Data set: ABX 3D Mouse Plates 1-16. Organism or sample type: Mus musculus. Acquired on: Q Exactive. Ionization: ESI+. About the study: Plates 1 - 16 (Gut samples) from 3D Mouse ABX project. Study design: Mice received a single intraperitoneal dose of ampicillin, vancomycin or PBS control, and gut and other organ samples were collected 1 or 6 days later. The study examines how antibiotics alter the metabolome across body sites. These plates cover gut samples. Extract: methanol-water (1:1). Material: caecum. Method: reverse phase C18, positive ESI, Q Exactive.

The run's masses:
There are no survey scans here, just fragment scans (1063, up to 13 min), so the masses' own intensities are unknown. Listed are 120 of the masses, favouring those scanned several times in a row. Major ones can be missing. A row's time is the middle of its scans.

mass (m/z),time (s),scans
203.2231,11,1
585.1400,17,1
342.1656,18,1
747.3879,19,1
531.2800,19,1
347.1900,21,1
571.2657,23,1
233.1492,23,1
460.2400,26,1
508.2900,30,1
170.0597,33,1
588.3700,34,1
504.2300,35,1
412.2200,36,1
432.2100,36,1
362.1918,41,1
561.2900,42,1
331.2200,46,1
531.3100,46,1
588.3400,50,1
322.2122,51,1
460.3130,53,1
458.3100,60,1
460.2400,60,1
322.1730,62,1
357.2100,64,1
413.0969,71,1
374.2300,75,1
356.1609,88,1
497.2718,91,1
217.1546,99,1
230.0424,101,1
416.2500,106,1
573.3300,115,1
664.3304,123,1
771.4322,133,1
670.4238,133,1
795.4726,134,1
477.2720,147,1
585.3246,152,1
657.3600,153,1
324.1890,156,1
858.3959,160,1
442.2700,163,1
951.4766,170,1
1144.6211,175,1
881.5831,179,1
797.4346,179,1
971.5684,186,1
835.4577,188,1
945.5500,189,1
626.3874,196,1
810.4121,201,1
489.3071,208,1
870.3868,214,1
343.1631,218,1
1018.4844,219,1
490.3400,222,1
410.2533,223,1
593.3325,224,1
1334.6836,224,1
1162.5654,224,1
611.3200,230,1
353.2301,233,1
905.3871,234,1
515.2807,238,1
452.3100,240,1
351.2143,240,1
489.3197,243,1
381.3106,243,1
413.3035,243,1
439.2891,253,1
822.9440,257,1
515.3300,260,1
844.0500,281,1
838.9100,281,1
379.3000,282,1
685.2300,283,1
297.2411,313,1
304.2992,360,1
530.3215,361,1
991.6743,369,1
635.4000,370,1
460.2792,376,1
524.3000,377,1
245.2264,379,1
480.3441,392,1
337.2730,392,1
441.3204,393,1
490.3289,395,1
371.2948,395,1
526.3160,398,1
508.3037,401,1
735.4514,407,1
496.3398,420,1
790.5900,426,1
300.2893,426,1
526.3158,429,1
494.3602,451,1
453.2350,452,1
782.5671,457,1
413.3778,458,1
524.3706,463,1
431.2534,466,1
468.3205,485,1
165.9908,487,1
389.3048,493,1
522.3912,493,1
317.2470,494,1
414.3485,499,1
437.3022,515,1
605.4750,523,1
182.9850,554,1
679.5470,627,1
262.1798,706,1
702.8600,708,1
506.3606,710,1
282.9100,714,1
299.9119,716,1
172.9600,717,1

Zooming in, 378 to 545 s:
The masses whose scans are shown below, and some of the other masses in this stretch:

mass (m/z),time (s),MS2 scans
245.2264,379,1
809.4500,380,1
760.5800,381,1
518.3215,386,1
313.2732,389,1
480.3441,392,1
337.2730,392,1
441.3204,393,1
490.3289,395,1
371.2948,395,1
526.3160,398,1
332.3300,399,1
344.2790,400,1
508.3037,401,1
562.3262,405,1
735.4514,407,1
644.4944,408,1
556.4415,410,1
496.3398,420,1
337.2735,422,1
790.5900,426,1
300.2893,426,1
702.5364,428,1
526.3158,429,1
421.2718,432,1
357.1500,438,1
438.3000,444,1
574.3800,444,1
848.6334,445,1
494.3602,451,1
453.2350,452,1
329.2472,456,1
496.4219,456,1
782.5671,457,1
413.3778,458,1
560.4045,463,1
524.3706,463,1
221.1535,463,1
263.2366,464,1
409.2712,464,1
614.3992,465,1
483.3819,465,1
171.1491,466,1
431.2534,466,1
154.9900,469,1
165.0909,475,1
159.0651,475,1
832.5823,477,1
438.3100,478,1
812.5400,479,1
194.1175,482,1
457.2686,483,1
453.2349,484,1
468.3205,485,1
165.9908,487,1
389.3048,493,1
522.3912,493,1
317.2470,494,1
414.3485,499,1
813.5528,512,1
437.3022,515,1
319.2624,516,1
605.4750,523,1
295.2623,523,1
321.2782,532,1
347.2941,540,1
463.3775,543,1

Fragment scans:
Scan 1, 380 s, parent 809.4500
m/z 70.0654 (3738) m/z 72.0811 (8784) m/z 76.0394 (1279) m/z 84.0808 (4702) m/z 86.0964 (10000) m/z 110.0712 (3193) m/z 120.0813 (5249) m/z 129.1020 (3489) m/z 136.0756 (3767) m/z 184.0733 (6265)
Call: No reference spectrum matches. Formula: undetermined. Small ions: 136.0756 C8H10NO+, 120.0813 C8H10N+, 110.0712 C5H8N3+, 86.0964 C5H12N+, 84.0808 C5H10N+, 76.0394 C2H6NO2+, 72.0811 C4H10N+, 70.0654 C4H8N+.

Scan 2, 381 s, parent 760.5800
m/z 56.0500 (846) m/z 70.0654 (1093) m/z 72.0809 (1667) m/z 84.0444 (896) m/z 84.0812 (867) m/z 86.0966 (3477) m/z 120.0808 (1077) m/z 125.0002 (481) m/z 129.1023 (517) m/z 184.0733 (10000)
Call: Ion formula C42H83NO8P+; adduct and structure open. (p = 0.99). Likely class: Glycerophospholipids.
Peak formulas, by exact mass: 56.0500 C3H6N+; 70.0654 C4H8N+; 72.0809 C4H10N+; 84.0444 C4H6NO+; 84.0812 C5H10N+; 86.0966 C5H12N+; 120.0808 C8H10N+; 125.0002 C2H6O4P+; 184.0733 C5H15NO4P+

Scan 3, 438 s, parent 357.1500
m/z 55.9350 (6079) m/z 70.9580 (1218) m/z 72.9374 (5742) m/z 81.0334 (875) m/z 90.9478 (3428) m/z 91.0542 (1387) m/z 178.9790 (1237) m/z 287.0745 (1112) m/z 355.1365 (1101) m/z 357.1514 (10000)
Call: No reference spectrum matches. Formula: undetermined. Small ions: 91.0542 C7H7+, 81.0334 C5H5O+.

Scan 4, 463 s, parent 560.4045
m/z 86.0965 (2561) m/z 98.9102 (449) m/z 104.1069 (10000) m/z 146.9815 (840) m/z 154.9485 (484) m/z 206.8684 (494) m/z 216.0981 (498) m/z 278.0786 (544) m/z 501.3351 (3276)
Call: Likely the lipid LPC O-20:0 (C28H60NO6P, [M+Na]+). (p = 0.77).
Peak formulas, by exact mass: 86.0965 C5H12N+; 104.1069 C5H14NO+; 146.9815 C2H5NaO4P+

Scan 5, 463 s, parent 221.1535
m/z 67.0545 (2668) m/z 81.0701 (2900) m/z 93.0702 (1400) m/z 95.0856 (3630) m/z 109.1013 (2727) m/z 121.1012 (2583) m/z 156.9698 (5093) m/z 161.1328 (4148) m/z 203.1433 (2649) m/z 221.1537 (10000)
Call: Ion formula C14H21O2+; adduct and structure open. (p = 0.99).
Peak formulas, by exact mass: 67.0545 C5H7+; 81.0701 C6H9+; 93.0702 C7H9+; 95.0856 C7H11+; 109.1013 C8H13+; 121.1012 C9H13+; 161.1328 C12H17+ (C2H4O2 lost); 203.1433 C14H19O+ (H2O lost); 221.1537 C14H21O2+ (precursor)

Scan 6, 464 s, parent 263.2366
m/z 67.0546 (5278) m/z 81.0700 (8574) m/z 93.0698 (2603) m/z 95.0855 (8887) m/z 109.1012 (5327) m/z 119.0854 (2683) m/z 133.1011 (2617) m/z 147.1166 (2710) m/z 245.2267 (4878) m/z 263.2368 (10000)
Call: Ion formula C18H31O+; adduct and structure open. (p = 1.00). Likely class: Fatty Acyls.
Peak formulas, by exact mass: 67.0546 C5H7+; 81.0700 C6H9+; 93.0698 C7H9+; 95.0855 C7H11+; 109.1012 C8H13+; 119.0854 C9H11+; 133.1011 C10H13+; 147.1166 C11H15+; 245.2267 C18H29+ (H2O lost); 263.2368 C18H31O+ (precursor)

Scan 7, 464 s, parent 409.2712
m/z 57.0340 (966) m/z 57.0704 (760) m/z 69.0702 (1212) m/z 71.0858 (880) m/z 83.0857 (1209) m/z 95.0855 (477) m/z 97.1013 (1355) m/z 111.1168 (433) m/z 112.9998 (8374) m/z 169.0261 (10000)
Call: C20H42O6P+; most likely C20H41O6P as [M+H]+. No structure assigned. (p = 0.90).
Ranked candidates for C20H41O6P [M+H]+: CCCCCCCCCCCCCCCC1OCC(COP(=O)(O)OC)O1 (in silico): 0.19; not listed: 0.81
Peak formulas, by exact mass: 57.0340 C3H5O+; 57.0704 C4H9+; 69.0702 C5H9+; 71.0858 C5H11+; 83.0857 C6H11+; 95.0855 C7H11+; 97.1013 C7H13+; 111.1168 C8H15+; 112.9998 CH6O4P+; 169.0261 C4H10O5P+

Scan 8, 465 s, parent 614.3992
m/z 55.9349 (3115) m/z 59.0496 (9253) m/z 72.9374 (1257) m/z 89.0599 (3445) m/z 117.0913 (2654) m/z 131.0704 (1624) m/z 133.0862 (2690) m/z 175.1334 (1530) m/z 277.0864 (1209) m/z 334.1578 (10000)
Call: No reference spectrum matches. Formula: undetermined. Small ions: 133.0862 C6H13O3+, 131.0704 C6H11O3+, 117.0913 C6H13O2+, 89.0599 C4H9O2+, 59.0496 C3H7O+.

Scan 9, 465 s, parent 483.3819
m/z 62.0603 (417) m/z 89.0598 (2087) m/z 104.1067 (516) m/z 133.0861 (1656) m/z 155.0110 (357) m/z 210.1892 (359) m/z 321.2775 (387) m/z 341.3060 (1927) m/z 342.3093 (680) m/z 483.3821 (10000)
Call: Ion formula probably C30H52NaO3+. A better scan would help confirm this. (p = 0.71).
Peak formulas, by exact mass: 341.3060 C21H41O3+; 483.3821 C30H52NaO3+ (precursor)

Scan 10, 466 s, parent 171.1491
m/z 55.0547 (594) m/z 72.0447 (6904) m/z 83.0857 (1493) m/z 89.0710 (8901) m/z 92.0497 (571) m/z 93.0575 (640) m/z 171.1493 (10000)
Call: C9H19N2O+; most likely C9H18N2O as [M+H]+. No structure assigned. (p = 0.90).
Ranked candidates for C9H18N2O [M+H]+: 3-Cyclohexyl-1,1-dimethylurea, CN(C)C(=O)NC1CCCCC1: 0.28; not listed: 0.72
Peak formulas, by exact mass: 55.0547 C4H7+; 72.0447 C3H6NO+ (C6H13N lost); 83.0857 C6H11+ (C3H8N2O lost); 89.0710 C3H9N2O+ (C6H10 lost); 92.0497 C6H6N+; 171.1493 C9H19N2O+ (precursor)

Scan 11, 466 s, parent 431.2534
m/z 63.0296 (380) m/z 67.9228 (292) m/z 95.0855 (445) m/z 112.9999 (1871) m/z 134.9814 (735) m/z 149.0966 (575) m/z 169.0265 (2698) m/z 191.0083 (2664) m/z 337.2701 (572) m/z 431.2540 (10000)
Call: Comes out with scan 7, and together they fit one molecule, C20H41O6P, as [M+H]+ there and [M+Na]+ here. That would make the ion C20H41NaO6P+.
Ranked candidates for C20H41O6P [M+Na]+: CCCCCCCCCCCCCCCC1OCC(COP(=O)(O)OC)O1 (in silico): 0.13; not listed: 0.87
Peak formulas, by exact mass: 95.0855 C7H11+; 134.9814 CH5NaO4P+; 149.0966 C10H13O+; 191.0083 C4H9NaO5P+; 337.2701 C19H38NaO3+ (CH3O3P lost); 431.2540 C20H41NaO6P+ (precursor)

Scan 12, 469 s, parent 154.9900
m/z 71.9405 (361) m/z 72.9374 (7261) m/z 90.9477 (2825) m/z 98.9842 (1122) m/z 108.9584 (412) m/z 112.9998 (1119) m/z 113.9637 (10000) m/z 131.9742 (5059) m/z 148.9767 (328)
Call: Reads as inorganic or metal-containing ion. (p = 0.80)

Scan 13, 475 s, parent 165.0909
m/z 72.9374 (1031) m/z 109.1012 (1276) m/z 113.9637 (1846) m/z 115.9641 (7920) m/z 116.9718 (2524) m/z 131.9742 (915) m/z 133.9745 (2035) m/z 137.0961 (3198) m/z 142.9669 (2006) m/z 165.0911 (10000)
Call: Ion formula probably C10H13O2+. Some main peaks are unassigned, so the spectrum may be mixed.

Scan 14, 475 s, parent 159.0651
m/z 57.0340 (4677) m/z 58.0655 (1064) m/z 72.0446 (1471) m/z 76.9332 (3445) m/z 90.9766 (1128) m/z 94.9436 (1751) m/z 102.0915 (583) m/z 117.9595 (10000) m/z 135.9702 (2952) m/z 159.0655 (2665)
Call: Ion formula probably C7H11O4+. A better scan would help confirm this.

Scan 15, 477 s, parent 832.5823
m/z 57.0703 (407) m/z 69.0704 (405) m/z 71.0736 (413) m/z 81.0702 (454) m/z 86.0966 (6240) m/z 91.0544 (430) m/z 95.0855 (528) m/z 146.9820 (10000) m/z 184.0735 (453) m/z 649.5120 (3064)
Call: C46H84NNaO8P+; most likely C46H84NO8P as [M+Na]+. No structure assigned. (p = 0.82).
Peak formulas, by exact mass: 57.0703 C4H9+; 69.0704 C5H9+; 81.0702 C6H9+; 86.0966 C5H12N+; 91.0544 C7H7+; 95.0855 C7H11+; 146.9820 C2H5NaO4P+

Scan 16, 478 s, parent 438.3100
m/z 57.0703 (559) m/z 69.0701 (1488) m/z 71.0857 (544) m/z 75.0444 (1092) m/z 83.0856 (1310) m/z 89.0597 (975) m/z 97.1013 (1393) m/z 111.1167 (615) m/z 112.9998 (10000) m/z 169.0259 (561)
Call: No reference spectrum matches. Formula: undetermined. Small ions: 111.1167 C8H15+, 97.1013 C7H13+, 89.0597 C4H9O2+, 83.0856 C6H11+, 75.0444 C3H7O2+, 71.0857 C5H11+, 69.0701 C5H9+, 57.0703 C4H9+.

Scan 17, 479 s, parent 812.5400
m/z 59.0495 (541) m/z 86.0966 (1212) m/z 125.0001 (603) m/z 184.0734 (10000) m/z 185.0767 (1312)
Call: Ion formula C44H79NO10P+; adduct and structure open. (p = 0.97). Likely class: Glycerophospholipids.
Peak formulas, by exact mass: 59.0495 C3H7O+; 86.0966 C5H12N+; 125.0001 C2H6O4P+; 184.0734 C5H15NO4P+

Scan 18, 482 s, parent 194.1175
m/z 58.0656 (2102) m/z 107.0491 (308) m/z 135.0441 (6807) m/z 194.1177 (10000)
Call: Tentatively (4-carboxyphenyl)methyl-trimethylazanium, C[N+](C)(C)Cc1ccc(C(=O)O)cc1 (C11H16NO2, [M]+). (p = 0.58).
Ranked candidates for C11H16NO2 [M]+: (4-carboxyphenyl)methyl-trimethylazanium, C[N+](C)(C)Cc1ccc(C(=O)O)cc1: 0.58; (3-carboxyphenyl)methyl-trimethylazanium, C[N+](C)(C)Cc1cccc(C(=O)O)c1: 0.06; not listed: 0.36
Peak formulas, by exact mass: 58.0656 C3H8N+; 107.0491 C7H7O+ (C4H9NO lost); 135.0441 C8H7O2+ (C3H9N lost); 194.1177 C11H16NO2+ (precursor)

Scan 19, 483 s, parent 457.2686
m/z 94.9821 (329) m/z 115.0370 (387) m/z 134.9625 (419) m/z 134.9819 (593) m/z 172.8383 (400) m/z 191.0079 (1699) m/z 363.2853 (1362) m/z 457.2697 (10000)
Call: Ion formula probably C22H43NaO6P+. (p = 0.50).
Ranked candidates for C22H43O6P [M+Na]+: (4-octadecanoyloxy-3-oxobutyl)phosphonic acid, CCCCCCCCCCCCCCCCCC(=O)OCC(=O)CCP(=O)(O)O: 0.11; not listed: 0.89
Peak formulas, by exact mass: 115.0370 C3H8NaO3+; 134.9819 CH5NaO4P+; 191.0079 C4H9NaO5P+; 457.2697 C22H43NaO6P+ (precursor)

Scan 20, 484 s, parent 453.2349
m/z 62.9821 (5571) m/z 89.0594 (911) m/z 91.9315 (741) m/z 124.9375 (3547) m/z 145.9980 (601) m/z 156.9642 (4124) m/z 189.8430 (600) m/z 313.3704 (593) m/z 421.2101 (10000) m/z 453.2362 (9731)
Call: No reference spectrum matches. Formula: undetermined. Precursor loses CH4O to 421.2101. Small ions: 89.0594 C4H9O2+.

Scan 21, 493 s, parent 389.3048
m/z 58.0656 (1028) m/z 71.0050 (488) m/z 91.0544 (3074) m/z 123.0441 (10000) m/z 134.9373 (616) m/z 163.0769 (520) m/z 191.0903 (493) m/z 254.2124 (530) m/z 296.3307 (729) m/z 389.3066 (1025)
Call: Ion formula probably C25H41O3+. A better scan would help confirm this. (p = 0.70).
Peak formulas, by exact mass: 91.0544 C7H7+; 123.0441 C7H7O2+; 389.3066 C25H41O3+ (precursor)

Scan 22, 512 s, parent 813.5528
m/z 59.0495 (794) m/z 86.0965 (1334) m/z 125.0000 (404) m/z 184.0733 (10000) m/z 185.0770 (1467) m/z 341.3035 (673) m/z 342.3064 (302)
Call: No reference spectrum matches. Formula: undetermined. Small ions: 86.0965 C5H12N+, 59.0495 C3H7O+.

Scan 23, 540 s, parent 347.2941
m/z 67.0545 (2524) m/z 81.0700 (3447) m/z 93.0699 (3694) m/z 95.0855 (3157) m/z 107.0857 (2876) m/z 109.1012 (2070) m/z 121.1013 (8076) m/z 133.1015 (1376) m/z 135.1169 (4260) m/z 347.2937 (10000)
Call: Tentatively the lipid FA 22:4 methyl ester (C23H38O2, [M+H]+). (p = 0.54).
Peak formulas, by exact mass: 67.0545 C5H7+; 81.0700 C6H9+; 93.0699 C7H9+; 95.0855 C7H11+; 107.0857 C8H11+; 109.1012 C8H13+; 121.1013 C9H13+; 133.1015 C10H13+; 135.1169 C10H15+; 347.2937 C23H39O2+ (precursor)

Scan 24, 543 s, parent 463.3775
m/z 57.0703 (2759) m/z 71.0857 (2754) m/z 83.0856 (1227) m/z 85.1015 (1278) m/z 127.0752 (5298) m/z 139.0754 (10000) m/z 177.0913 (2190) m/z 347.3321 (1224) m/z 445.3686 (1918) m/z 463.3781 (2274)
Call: Ion formula C29H51O4+; adduct and structure open. (p = 0.98).
Peak formulas, by exact mass: 57.0703 C4H9+; 71.0857 C5H11+; 83.0856 C6H11+; 85.1015 C6H13+; 127.0752 C7H11O2+; 139.0754 C8H11O2+; 177.0913 C11H13O2+; 347.3321 C24H43O+; 445.3686 C29H49O3+ (H2O lost); 463.3781 C29H51O4+ (precursor)

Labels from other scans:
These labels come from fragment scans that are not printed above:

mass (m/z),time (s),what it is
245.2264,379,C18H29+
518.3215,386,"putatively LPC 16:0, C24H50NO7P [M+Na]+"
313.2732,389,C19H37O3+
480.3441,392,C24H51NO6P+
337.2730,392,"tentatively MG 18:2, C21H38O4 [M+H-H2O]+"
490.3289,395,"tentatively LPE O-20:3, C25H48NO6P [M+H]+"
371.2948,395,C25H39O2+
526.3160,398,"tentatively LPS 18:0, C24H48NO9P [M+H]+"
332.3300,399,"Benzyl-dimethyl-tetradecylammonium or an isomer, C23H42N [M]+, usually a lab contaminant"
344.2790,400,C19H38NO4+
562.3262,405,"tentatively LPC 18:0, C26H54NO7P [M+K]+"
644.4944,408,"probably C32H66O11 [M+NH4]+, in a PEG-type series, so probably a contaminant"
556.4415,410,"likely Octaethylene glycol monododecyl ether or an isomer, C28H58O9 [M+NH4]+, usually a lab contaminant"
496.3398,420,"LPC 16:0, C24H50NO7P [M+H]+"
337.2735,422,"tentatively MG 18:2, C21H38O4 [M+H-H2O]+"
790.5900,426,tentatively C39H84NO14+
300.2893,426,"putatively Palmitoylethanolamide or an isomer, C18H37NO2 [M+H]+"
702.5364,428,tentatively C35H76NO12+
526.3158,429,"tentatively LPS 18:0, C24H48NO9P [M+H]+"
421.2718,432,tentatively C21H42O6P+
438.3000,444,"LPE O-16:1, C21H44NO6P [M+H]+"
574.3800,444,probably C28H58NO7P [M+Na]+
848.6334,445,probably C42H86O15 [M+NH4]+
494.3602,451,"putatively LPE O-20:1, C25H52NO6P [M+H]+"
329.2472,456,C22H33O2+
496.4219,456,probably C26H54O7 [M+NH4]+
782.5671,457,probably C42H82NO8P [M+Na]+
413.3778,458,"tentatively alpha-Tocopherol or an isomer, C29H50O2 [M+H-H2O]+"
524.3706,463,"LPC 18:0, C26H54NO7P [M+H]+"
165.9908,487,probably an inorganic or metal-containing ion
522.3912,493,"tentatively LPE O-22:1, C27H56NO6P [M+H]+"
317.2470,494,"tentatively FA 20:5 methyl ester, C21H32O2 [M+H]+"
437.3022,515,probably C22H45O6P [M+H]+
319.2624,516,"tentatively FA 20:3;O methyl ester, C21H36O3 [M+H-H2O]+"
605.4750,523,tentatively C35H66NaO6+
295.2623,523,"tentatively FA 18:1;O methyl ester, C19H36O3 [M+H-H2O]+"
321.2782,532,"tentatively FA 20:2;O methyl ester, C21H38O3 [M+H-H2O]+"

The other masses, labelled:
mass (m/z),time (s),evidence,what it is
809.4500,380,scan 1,unknown
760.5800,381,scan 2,C42H83NO8P+
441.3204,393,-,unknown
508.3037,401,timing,probably [M+H-H2O]+ of the molecule that gives 526.3160 (tentatively LPS 18:0)
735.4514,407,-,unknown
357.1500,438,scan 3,unknown
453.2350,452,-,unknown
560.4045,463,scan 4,"likely LPC O-20:0, C28H60NO6P [M+Na]+"
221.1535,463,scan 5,C14H21O2+
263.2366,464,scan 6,C18H31O+
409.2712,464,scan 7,probably C20H41O6P [M+H]+
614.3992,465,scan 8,unknown
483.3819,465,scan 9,tentatively C30H52NaO3+
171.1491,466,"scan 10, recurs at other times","probably C9H18N2O [M+H]+ (perhaps background, or a peak's tail)"
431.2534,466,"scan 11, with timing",probably [M+Na]+ of the molecule that gives 409.2712 (C20H41O6P)
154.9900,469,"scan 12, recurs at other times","probably an inorganic or metal-containing ion (perhaps background, or a peak's tail)"
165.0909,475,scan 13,tentatively C10H13O2+ (the spectrum may be mixed)
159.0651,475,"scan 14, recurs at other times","tentatively C7H11O4+ (perhaps background, or a peak's tail)"
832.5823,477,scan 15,probably C46H84NO8P [M+Na]+
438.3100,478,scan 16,unknown
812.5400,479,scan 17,C44H79NO10P+
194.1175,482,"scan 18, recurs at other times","tentatively (4-carboxyphenyl)methyl-trimethylazanium, C11H16NO2 [M]+, usually a lab contaminant (perhaps background, or a peak's tail)"
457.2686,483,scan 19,tentatively C22H43NaO6P+
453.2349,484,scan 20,unknown
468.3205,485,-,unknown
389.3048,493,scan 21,tentatively C25H41O3+
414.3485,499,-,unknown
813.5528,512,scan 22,unknown
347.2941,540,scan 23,"tentatively FA 22:4 methyl ester, C23H38O2 [M+H]+"
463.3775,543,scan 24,C29H51O4+

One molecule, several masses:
- At 398 s, 2 masses probably come from one molecule, tentatively LPS 18:0 (C24H48NO9P): 526.3160 [M+H]+ and 508.3037 [M+H-H2O]+.
- At 464 s, 2 masses probably come from one molecule, C20H41O6P: 409.2712 [M+H]+ and 431.2534 [M+Na]+.